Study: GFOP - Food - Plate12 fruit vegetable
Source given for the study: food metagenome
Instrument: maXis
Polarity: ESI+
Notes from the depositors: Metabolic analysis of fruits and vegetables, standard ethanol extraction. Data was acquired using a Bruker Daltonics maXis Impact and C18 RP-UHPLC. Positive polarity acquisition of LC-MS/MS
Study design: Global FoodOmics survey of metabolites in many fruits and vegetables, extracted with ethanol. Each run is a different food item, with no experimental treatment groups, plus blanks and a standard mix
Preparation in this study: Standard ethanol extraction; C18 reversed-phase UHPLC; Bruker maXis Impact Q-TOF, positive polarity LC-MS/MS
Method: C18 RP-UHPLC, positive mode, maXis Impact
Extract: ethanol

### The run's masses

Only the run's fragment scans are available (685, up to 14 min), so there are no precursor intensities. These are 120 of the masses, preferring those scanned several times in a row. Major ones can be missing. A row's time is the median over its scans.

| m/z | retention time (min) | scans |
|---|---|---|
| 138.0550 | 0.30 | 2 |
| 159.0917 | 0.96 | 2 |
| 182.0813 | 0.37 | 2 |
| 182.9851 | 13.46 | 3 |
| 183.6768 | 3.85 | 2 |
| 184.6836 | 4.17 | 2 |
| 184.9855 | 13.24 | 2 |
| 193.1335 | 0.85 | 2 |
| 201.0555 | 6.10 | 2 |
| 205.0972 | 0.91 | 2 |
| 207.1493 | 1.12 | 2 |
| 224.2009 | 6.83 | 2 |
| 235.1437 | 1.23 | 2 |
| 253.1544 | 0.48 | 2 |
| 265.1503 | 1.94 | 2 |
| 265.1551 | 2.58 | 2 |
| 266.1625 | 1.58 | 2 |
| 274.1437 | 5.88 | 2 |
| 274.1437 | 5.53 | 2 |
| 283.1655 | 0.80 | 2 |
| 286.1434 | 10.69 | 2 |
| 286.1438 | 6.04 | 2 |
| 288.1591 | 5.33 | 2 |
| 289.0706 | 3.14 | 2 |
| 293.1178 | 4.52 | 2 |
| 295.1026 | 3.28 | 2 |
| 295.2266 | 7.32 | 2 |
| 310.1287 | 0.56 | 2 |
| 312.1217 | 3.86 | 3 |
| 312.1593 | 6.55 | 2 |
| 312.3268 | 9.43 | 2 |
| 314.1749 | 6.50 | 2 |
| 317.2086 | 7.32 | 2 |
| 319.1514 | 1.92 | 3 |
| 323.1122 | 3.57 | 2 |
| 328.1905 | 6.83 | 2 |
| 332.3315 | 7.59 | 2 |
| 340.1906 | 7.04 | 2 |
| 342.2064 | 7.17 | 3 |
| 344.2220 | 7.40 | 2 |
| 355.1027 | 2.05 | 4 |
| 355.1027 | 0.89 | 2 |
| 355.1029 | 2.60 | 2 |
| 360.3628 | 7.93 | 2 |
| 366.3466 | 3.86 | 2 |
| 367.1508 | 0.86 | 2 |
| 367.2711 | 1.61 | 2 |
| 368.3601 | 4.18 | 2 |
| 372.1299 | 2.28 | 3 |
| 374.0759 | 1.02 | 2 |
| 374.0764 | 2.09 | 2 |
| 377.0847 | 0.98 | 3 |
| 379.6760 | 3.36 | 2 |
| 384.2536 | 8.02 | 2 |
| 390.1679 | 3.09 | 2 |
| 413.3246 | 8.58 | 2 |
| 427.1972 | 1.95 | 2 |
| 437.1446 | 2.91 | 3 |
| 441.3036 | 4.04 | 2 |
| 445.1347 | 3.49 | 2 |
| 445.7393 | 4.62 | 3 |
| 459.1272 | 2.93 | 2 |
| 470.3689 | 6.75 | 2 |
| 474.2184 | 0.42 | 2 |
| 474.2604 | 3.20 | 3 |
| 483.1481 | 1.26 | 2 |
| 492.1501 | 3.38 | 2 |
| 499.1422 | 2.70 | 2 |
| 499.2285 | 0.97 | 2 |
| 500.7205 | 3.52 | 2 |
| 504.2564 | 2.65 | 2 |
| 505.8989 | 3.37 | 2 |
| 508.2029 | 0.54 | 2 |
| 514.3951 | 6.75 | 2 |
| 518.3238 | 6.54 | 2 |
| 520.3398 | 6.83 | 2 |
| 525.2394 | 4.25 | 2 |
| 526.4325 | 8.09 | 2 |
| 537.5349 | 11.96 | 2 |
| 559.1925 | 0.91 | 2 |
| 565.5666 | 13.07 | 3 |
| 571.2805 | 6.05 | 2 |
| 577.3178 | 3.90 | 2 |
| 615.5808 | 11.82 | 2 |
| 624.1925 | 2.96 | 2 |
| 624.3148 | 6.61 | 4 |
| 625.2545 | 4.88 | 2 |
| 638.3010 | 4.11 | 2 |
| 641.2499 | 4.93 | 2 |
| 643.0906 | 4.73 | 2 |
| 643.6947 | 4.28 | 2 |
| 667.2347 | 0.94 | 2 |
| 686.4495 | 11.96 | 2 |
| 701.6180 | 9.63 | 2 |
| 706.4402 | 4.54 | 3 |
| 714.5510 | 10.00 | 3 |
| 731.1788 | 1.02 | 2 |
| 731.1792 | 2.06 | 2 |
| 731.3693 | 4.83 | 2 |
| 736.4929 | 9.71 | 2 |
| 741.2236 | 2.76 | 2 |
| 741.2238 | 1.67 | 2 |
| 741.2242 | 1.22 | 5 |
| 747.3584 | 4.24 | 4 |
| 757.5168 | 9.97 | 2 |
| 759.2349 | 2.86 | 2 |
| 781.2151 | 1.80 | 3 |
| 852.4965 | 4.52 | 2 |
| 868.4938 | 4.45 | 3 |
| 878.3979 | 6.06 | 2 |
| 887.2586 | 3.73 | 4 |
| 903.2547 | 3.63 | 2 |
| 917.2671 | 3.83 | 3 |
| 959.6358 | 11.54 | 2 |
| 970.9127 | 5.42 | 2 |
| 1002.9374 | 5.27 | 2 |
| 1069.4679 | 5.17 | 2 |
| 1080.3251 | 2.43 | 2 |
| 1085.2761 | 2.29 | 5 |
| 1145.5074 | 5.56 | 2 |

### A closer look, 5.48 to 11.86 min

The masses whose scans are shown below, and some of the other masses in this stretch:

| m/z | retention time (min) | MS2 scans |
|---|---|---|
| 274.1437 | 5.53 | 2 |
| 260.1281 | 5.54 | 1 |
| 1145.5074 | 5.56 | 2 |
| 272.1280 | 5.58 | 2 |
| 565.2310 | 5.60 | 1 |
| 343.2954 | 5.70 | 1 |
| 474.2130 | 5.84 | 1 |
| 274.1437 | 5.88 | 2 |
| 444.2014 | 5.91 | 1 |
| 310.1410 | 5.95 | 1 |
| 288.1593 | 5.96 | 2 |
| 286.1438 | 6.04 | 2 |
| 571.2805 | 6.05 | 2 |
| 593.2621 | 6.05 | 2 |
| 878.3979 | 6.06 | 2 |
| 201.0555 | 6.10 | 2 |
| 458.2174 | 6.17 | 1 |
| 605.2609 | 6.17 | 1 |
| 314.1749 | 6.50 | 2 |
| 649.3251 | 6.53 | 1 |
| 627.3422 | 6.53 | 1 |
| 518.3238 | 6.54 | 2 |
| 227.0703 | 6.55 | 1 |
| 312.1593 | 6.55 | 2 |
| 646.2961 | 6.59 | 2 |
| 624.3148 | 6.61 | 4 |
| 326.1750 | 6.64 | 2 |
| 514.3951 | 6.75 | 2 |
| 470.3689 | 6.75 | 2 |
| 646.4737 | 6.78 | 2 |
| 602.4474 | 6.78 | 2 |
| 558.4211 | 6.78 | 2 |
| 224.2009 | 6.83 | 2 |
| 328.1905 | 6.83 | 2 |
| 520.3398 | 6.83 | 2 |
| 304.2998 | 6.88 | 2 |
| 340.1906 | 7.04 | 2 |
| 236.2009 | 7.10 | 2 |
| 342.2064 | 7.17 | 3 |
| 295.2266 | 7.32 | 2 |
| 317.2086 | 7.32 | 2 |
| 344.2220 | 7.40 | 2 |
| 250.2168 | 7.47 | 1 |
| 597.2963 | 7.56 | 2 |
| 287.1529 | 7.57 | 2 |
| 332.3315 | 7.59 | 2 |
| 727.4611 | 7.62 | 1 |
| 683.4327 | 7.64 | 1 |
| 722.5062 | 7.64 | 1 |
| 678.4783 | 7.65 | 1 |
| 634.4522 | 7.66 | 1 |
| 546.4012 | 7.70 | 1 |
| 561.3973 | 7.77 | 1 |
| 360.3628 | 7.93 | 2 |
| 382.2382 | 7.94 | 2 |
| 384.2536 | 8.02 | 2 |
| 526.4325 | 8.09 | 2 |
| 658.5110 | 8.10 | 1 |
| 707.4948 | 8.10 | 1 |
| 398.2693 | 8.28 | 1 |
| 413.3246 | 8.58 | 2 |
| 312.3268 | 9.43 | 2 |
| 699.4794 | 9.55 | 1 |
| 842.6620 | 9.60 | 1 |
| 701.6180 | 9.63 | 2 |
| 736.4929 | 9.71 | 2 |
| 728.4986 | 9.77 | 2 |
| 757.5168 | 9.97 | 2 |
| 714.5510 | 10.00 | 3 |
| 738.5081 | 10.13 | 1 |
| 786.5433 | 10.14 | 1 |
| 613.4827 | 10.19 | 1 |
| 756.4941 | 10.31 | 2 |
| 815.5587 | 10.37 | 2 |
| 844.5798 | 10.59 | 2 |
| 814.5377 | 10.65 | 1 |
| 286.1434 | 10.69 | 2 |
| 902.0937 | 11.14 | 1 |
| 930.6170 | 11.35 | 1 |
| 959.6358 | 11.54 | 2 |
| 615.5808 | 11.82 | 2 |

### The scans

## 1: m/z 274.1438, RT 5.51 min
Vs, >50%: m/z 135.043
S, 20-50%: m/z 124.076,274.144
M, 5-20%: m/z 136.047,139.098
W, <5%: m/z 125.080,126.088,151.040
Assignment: Likely Piperamide-C5:1, O=C(C=CCCc1ccc2c(c1)OCO2)N1CCCC1 (C16H19NO3, [M+H]+). Class: Benzodioxoles.
Structure candidates for C16H19NO3 [M+H]+, most likely first: Piperamide-C5:1, O=C(C=CCCc1ccc2c(c1)OCO2)N1CCCC1 (0.71); other (0.29)
Peaks: 124.076 C7H10NO+ from *C=CC(=O)N1CCCC1; 135.043 C8H7O2+ methylenedioxybenzyl or methoxybenzoyl; 274.144 C16H20NO3+ (precursor)

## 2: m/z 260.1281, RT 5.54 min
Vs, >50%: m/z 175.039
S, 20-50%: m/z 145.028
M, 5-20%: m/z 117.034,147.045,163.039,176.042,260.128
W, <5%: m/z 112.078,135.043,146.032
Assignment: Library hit: Ilepcimide; C15H17NO3; [M+H]+; O=C(C=Cc1ccc2c(c1)OCO2)N1CCCCC1. Belongs to Phenylpropanoids and polyketides > Cinnamic acids and derivatives.
Peaks: 117.034 C8H5O+ loss of C7H13NO2; 145.028 C9H5O2+ loss of C6H13NO; 163.039 C9H7O3+ caffeoyl acylium; 175.039 C10H7O3+ from *C(=O)C=Cc1ccc2c(c1)OCO2; 260.128 C15H18NO3+ (precursor)

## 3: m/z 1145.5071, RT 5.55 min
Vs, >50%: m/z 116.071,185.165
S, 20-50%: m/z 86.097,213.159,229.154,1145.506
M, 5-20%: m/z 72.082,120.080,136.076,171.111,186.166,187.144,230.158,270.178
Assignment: Low-mass fragments fit 136.076 C8H10NO+, 120.080 C8H10N+, 116.071 C5H10NO2+. No formula scored well. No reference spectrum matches.

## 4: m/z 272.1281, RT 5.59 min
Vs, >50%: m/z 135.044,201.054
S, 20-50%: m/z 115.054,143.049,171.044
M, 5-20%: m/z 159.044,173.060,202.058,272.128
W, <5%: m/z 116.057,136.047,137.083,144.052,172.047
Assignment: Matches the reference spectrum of Piperyline. Formula C16H17NO3, ion [M+H]+, structure O=C(C=CC=Cc1ccc2c(c1)OCO2)N1CCCC1.
Peaks: 115.054 C9H7+ loss of C7H11NO3; 135.044 C8H7O2+ loss of C8H11NO; 143.049 C10H7O+ loss of C6H11NO2; 159.044 C10H7O2+ loss of C6H11NO; 171.044 C11H7O2+ loss of C5H11NO; 173.060 C11H9O2+ from *C=CC=Cc1ccc2c(c1)OCO2; 201.054 C12H9O3+ from *C(=O)C=CC=Cc1ccc2c(c1)OCO2; 272.128 C16H18NO3+ (precursor)

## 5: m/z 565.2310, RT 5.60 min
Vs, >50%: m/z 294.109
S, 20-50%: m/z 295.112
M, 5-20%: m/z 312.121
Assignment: Comes out with scan 4, and the two masses fit one molecule, C16H17NO3, as [M+H]+ there and [2M+Na]+ here. So this ion is probably C32H34N2NaO6+.
Peaks: 294.109 C16H17NNaO3+; 312.121 C16H19NNaO4+

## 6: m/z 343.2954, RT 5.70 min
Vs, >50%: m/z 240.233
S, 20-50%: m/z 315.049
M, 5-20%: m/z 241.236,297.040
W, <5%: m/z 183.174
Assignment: The ion is C19H39N2O3+. A better scan would help confirm this.

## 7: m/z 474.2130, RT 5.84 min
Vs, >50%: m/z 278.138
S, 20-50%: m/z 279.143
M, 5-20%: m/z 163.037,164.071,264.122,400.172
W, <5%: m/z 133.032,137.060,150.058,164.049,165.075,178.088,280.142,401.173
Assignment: Ion formula probably C25H32NO8+.
Peaks: 164.071 C9H10NO2+; 278.138 C15H20NO4+ loss of C10H12O4

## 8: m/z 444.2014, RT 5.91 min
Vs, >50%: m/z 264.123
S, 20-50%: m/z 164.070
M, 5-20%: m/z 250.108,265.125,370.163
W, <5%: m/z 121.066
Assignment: Ion formula probably C24H30NO7+.
Peaks: 121.066 C8H9O+; 164.070 C9H10NO2+; 250.108 C13H16NO4+ loss of C11H14O3; 264.123 C14H18NO4+ loss of C10H12O3

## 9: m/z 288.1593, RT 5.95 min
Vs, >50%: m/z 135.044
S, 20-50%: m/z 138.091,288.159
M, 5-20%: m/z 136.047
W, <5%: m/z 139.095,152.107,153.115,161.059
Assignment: [M+H]+ of Piperanine (C17H21NO3); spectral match. O=C(C=CCCc1ccc2c(c1)OCO2)N1CCCCC1. Belongs to Organoheterocyclic compounds > Benzodioxoles.
Peaks: 135.044 C8H7O2+ methylenedioxybenzyl or methoxybenzoyl; 138.091 C8H12NO+ from *C=CC(=O)N1CCCCC1; 152.107 C9H14NO+ from *CC=CC(=O)N1CCCCC1; 161.059 C10H9O2+ loss of C7H13NO; 288.159 C17H22NO3+ (precursor)

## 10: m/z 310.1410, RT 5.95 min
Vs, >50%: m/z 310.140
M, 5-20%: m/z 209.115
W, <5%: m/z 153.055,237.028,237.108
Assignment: Appears at about the same time as scan 9, and together they fit one molecule, C17H21NO3, as [M+H]+ there and [M+Na]+ here. That would make the ion C17H21NNaO3+.

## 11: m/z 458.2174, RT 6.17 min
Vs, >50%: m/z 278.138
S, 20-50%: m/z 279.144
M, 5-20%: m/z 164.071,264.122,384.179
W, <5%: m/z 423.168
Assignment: Tentative formulas, best first: C25H32NO7+ 0.88. Assuming C25H32NO7+: fragments: 278.138 C15H20NO4+, 264.122 C14H18NO4+, 164.071 C9H10NO2+. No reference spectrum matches.

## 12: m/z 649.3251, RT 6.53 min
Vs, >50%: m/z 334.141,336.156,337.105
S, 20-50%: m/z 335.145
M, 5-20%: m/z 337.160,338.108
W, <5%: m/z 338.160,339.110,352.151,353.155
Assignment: Ion formula probably C38H46N2NaO6+.
Peaks: 334.141 C19H21NNaO3+; 335.145 C25H19O+; 336.156 C19H23NNaO3+; 337.105 C18H18NaO5+

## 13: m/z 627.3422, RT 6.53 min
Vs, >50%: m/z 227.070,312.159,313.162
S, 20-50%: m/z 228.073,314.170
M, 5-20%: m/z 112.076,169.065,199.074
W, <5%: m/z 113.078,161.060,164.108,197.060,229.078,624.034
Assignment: The ion is C38H47N2O6+. A better scan would help confirm this.
Peaks: 112.076 C6H10NO+; 169.065 C12H9O+; 227.070 C14H11O3+; 312.159 C19H22NO3+

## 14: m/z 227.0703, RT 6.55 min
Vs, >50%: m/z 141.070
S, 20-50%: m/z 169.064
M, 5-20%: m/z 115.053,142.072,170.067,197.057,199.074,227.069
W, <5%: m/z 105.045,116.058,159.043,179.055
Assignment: Ion formula probably C14H11O3+. This spectrum alone may not be enough to confirm it.
Structure candidates, most likely first: O=C1C=CCC(C=Cc2ccc3c(c2)OCO3)O1 as [M+H-H2O]+ (0.07); 3-(1,3-benzodioxol-5-yl)benzaldehyde, O=Cc1cccc(-c2ccc3c(c2)OCO3)c1 as [M+H]+ (0.04); 6-phenyl-1,3-benzodioxole-5-carbaldehyde, O=Cc1cc2c(cc1-c1ccccc1)OCO2 as [M+H]+ (0.03); 4-(1,3-benzodioxol-5-yl)benzaldehyde, O=Cc1ccc(-c2ccc3c(c2)OCO3)cc1 as [M+H]+ (0.03); 7-(1,3-benzodioxol-5-yl)hepta-2,4,6-trienoic acid, O=C(O)C=CC=CC=Cc1ccc2c(c1)OCO2 as [M+H-H2O]+ (0.03); other (0.80)
Peaks: 141.070 C11H9+ loss of C3H2O3; 169.064 C12H9O+ loss of C2H2O2; 227.069 C14H11O3+ (precursor)

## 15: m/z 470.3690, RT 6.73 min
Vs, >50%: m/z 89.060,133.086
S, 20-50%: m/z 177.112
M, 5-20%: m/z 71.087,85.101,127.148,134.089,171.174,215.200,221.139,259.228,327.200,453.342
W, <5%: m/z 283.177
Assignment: [M+NH4]+ of C23H48O8; best candidate, uncertain: CCCCCCCCCOCCOCCOCCOCCOCCOCCOCCO. Class: Organooxygen compounds.
Structure candidates for C23H48O8 [M+NH4]+, most likely first: CCCCCCCCCOCCOCCOCCOCCOCCOCCOCCO (0.61); other (0.39)
Peaks: 85.101 C6H13+; 89.060 C4H9O2+; 127.148 C9H19+; 133.086 C6H13O3+; 171.174 C11H23O+; 177.112 C8H17O4+; 215.200 C13H27O2+; 221.139 C10H21O5+; 327.200 C14H31O8+ loss of C9H21N; 453.342 C23H49O8+ loss of NH3

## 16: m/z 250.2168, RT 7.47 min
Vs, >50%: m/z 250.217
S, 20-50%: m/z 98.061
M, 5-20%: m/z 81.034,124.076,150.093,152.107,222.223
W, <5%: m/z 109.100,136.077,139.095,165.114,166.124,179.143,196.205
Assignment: Precursor loses CO to 222.223. Low-mass fragments fit 152.107 C9H14NO+, 124.076 C7H10NO+. No formula scored well. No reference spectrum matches.

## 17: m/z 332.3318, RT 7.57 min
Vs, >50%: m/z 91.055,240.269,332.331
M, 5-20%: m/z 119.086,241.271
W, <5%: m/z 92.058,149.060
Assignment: Ion formula probably C23H42N+. This spectrum alone may not be enough to confirm it.
Structure candidates for C23H42N [M]+, most likely first: Benzyl-dimethyl-tetradecylammonium, CCCCCCCCCCCCCC[N+](C)(C)Cc1ccccc1 (0.50); other (0.50)
Peaks: 119.086 C9H11+; 240.269 C16H34N+ loss of C7H8; 332.331 C23H42N+ (precursor)

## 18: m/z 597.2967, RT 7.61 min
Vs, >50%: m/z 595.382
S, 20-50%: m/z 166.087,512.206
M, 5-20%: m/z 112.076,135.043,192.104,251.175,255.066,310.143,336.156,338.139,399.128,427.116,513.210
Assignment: Likely formula C36H40N2O6 ([M+H]+, ion C36H41N2O6+).

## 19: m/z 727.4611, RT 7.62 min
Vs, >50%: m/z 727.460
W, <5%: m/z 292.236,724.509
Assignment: The ion is C37H68NaO12+. This ion alone may not settle the call.

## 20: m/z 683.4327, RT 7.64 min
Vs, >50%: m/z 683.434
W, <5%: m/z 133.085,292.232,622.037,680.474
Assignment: Ion formula probably C35H64NaO11+. This ion alone may not settle the call.

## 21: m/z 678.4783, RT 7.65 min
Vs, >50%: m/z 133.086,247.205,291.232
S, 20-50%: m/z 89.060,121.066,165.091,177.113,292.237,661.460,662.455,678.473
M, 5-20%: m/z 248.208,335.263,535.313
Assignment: Tentatively CCCCCCCCCc1ccc(OCCOCCOCCOCCOCCOCCOCCOCCOCCOCCO)cc1 or a related isomer (C35H64O11, [M+NH4]+).
Structure candidates for C35H64O11 [M+NH4]+, most likely first: CCCCCCCCCc1ccc(OCCOCCOCCOCCOCCOCCOCCOCCOCCOCCO)cc1 (0.27); CCCCCCC(C)(C)c1ccc(OCCOCCOCCOCCOCCOCCOCCOCCOCCOCCO)cc1 (0.16); CC(C)CC(C)CC(C)c1ccc(OCCOCCOCCOCCOCCOCCOCCOCCOCCOCCO)cc1 (0.04); other (0.53)
Peaks: 89.060 C4H9O2+; 121.066 C8H9O+; 133.086 C6H13O3+; 165.091 C10H13O2+; 177.113 C8H17O4+; 247.205 C17H27O+; 291.232 C19H31O2+; 535.313 C26H47O11+ loss of C9H21N; 678.473 C35H68NO11+ (precursor)

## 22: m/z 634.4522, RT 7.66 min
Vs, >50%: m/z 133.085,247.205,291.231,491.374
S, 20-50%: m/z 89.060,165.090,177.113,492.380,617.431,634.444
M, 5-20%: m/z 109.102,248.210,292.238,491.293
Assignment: Tentatively Nonoxynol-9, CCCCCCCCCc1ccc(OCCOCCOCCOCCOCCOCCOCCOCCOCCO)cc1 or a related isomer (C33H60O10, [M+NH4]+). This spectrum alone may not be enough to confirm it.
Structure candidates for C33H60O10 [M+NH4]+, most likely first: Nonoxynol-9, CCCCCCCCCc1ccc(OCCOCCOCCOCCOCCOCCOCCOCCOCCO)cc1 (0.31); other (0.69)
Peaks: 89.060 C4H9O2+; 109.102 C8H13+; 133.085 C6H13O3+; 165.090 C10H13O2+; 247.205 C17H27O+; 291.231 C19H31O2+; 491.374 C30H51O5+

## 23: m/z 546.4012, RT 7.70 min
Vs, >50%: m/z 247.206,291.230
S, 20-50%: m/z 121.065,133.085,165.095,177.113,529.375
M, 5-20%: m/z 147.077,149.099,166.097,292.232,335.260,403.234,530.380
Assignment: Precursor loses NH3 to 529.375. Low-mass fragments fit 121.065 C8H9O+. No formula scored well. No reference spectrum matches.

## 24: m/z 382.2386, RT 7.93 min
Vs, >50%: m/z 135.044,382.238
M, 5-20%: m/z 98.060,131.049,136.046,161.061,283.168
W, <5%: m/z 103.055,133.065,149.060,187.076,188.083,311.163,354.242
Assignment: Tentatively O=C(C=CC=CCCCCCCC=Cc1ccc2c(c1)OCO2)N1CCCC1 or a related isomer (C24H31NO3, [M+H]+). Class: Benzodioxoles.
Peaks: 98.060 C5H8NO+; 103.055 C8H7+; 131.049 C9H7O+; 135.044 C8H7O2+; 187.076 C12H11O2+ loss of C12H21NO; 382.238 C24H32NO3+ (precursor)

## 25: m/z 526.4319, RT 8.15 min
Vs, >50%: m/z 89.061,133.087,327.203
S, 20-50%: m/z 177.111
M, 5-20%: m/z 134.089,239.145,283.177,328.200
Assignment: Ion formula probably C27H60NO8+. This spectrum alone may not be enough to confirm it.

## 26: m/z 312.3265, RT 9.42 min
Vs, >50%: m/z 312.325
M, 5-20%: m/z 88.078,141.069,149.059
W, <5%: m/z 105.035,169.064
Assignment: The ion is C20H42NO+. A better scan would help confirm this.

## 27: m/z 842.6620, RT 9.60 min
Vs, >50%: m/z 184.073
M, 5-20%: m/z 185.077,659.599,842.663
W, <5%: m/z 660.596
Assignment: Lipid: PC 40:2 (C48H92NO8P, [M+H]+). Only the total of carbons and double bonds is known.
Peaks: 184.073 C5H15NO4P+; 659.599 C43H79O4+ loss of C5H14NO4P; 842.663 C48H93NO8P+ (precursor)

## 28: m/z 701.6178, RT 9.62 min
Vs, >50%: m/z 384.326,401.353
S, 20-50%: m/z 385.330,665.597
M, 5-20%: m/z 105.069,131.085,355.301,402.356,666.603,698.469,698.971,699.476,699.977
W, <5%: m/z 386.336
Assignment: Ion formula probably C44H81N2O4+. Class: Fatty Acyls.
Structure candidates for C44H80N2O4 [M+H]+, most likely first: CCCCCCC(O)CCCCCCCCCCC(=O)NCc1cccc(CNC(=O)CCCCCCCCCCC(O)CCCCCC)c1 (0.28); CCCCCCC(O)CCCCCCCCCCC(=O)NCc1ccc(CNC(=O)CCCCCCCCCCC(O)CCCCCC)cc1 (0.17); CCCCCCCC(O)CCCCCCCCCC(=O)NCc1cccc(CNC(=O)CCCCCCCCCC(O)CCCCCCC)c1 (0.03); other (0.52)
Peaks: 105.069 C8H9+; 131.085 C10H11+; 355.301 C25H39O+; 384.326 C26H42NO+; 401.353 C26H45N2O+; 665.597 C44H77N2O2+ loss of 2 H2O

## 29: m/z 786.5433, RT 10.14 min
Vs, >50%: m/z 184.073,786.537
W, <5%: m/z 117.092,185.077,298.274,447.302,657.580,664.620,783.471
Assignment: Ion formula probably C44H78NNaO7P+. This ion alone may not settle the call.

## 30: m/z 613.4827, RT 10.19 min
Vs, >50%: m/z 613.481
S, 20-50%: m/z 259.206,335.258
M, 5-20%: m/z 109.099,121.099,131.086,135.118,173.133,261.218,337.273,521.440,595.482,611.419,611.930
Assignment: The ion is C39H65O5+. A better scan would help confirm this.

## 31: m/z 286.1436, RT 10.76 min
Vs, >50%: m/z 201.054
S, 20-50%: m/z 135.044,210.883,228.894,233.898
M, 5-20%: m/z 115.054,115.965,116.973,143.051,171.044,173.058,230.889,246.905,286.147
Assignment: The ion is C17H20NO3+. Much of the strong signal is not assigned to this ion.

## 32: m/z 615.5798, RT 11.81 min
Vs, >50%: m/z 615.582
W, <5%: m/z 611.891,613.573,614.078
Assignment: The ion is C38H76N2NaO2+. This ion alone may not settle the call.

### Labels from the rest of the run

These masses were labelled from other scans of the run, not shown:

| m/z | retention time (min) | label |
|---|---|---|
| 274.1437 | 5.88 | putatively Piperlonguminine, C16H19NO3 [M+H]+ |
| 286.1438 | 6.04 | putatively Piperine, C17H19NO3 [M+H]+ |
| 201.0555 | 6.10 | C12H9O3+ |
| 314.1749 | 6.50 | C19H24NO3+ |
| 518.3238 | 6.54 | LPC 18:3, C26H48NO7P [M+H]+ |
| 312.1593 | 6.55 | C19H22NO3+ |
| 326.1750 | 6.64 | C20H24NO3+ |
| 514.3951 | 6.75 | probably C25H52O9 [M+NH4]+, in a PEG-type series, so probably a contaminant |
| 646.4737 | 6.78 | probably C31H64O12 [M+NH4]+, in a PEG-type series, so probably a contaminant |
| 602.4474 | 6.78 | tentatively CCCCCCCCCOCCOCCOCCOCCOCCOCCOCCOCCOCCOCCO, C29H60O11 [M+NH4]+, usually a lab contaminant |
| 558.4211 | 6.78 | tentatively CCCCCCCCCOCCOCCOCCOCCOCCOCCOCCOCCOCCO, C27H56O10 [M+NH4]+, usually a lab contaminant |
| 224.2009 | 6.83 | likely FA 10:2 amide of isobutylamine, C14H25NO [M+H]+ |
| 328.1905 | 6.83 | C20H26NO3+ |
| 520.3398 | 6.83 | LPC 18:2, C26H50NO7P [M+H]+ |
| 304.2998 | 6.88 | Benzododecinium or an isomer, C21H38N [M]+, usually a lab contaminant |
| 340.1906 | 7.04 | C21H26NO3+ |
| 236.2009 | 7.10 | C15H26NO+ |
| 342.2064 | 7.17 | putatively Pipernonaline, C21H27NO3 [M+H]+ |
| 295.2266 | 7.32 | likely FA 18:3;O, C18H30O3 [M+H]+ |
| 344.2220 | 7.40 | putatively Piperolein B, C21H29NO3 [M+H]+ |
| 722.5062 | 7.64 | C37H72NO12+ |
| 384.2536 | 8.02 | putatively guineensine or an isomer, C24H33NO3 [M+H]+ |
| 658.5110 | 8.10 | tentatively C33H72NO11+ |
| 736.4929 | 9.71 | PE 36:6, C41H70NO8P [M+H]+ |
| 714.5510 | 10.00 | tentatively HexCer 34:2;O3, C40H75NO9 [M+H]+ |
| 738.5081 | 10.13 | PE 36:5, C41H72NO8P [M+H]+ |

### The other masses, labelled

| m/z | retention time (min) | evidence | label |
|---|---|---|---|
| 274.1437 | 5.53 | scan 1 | likely Piperamide-C5:1, C16H19NO3 [M+H]+ |
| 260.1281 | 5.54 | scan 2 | putatively Ilepcimide, C15H17NO3 [M+H]+ |
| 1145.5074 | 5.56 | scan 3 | unassigned |
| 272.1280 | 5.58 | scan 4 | putatively Piperyline, C16H17NO3 [M+H]+ |
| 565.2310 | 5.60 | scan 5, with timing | probably [2M+Na]+ of the molecule that gives 272.1280 (putatively Piperyline) |
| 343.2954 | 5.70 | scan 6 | probably C19H39N2O3+ |
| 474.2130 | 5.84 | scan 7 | tentatively C25H32NO8+ |
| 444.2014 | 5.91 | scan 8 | tentatively C24H30NO7+ |
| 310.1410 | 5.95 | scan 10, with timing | probably [M+Na]+ of the molecule that gives 288.1593 (putatively Piperanine) |
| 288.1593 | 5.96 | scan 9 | putatively Piperanine, C17H21NO3 [M+H]+ |
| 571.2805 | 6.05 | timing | probably [2M+H]+ of the molecule that gives 286.1438 (putatively Piperine) |
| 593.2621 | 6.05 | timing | probably [2M+Na]+ of the molecule that gives 286.1438 (putatively Piperine) |
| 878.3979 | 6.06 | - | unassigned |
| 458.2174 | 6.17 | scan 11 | unassigned |
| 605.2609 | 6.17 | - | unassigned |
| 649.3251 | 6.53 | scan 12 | tentatively C38H46N2NaO6+ |
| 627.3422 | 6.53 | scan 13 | probably C38H47N2O6+ |
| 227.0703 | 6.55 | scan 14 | tentatively C14H11O3+ |
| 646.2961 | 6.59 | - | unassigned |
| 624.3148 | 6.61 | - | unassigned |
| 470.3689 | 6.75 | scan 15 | tentatively CCCCCCCCCOCCOCCOCCOCCOCCOCCOCCO, C23H48O8 [M+NH4]+, usually a lab contaminant |
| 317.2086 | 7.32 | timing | probably [M+Na]+ of the molecule that gives 295.2266 (likely FA 18:3;O) |
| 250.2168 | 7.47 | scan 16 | unassigned |
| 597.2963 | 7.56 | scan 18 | probably C36H40N2O6 [M+H]+ |
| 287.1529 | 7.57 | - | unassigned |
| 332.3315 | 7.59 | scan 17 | tentatively C23H42N+ |
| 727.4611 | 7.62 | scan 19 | probably C37H68NaO12+ |
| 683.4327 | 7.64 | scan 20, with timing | probably [M+Na]+ of the molecule that gives 678.4783 (C35H64O11), usually a lab contaminant |
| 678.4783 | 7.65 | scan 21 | tentatively CCCCCCCCCc1ccc(OCCOCCOCCOCCOCCOCCOCCOCCOCCOCCO)cc1 or an isomer, C35H64O11 [M+NH4]+, usually a lab contaminant |
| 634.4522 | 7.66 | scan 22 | tentatively Nonoxynol-9 or an isomer, C33H60O10 [M+NH4]+, usually a lab contaminant |
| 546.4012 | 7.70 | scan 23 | unassigned |
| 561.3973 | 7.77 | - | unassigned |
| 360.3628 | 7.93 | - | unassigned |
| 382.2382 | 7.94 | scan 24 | tentatively O=C(C=CC=CCCCCCCC=Cc1ccc2c(c1)OCO2)N1CCCC1 or an isomer, C24H31NO3 [M+H]+ |
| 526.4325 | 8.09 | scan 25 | tentatively C27H60NO8+ |
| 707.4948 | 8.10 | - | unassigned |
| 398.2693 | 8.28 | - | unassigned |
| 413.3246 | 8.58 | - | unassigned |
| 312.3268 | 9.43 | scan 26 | probably C20H42NO+ |
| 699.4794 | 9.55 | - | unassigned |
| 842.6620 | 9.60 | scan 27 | PC 40:2, C48H92NO8P [M+H]+ |
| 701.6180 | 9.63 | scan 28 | tentatively C44H81N2O4+ |
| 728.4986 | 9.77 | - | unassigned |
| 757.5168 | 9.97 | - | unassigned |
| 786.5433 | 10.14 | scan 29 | tentatively C44H78NNaO7P+ |
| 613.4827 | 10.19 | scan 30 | probably C39H65O5+ |
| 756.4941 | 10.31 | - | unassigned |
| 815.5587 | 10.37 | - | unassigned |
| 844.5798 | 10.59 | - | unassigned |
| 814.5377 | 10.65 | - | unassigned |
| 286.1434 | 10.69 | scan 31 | probably C17H20NO3+ (the spectrum may be mixed) |
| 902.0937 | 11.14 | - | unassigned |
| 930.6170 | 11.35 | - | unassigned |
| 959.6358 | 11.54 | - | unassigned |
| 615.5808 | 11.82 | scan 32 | probably C38H76N2NaO2+ |

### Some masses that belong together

- At 5.58 min, 2 masses probably come from one molecule, putatively Piperyline (C16H17NO3): 272.1280 [M+H]+ and 565.2310 [2M+Na]+.
- At 5.96 min, 2 masses probably come from one molecule, putatively Piperanine (C17H21NO3): 288.1593 [M+H]+ and 310.1410 [M+Na]+.
- At 6.04 min, 3 masses probably come from one molecule, putatively Piperine (C17H19NO3): 286.1438 [M+H]+, 571.2805 [2M+H]+ and 593.2621 [2M+Na]+.
- At 7.32 min, 2 masses probably come from one molecule, likely FA 18:3;O (C18H30O3): 295.2266 [M+H]+ and 317.2086 [M+Na]+.
- At 7.65 min, 2 masses probably come from one molecule, tentatively CCCCCCCCCc1ccc(OCCOCCOCCOCCOCCOCCOCCOCCOCCOCCO)cc1 or an isomer (C35H64O11), usually a lab contaminant: 678.4783 [M+NH4]+ and 683.4327 [M+Na]+.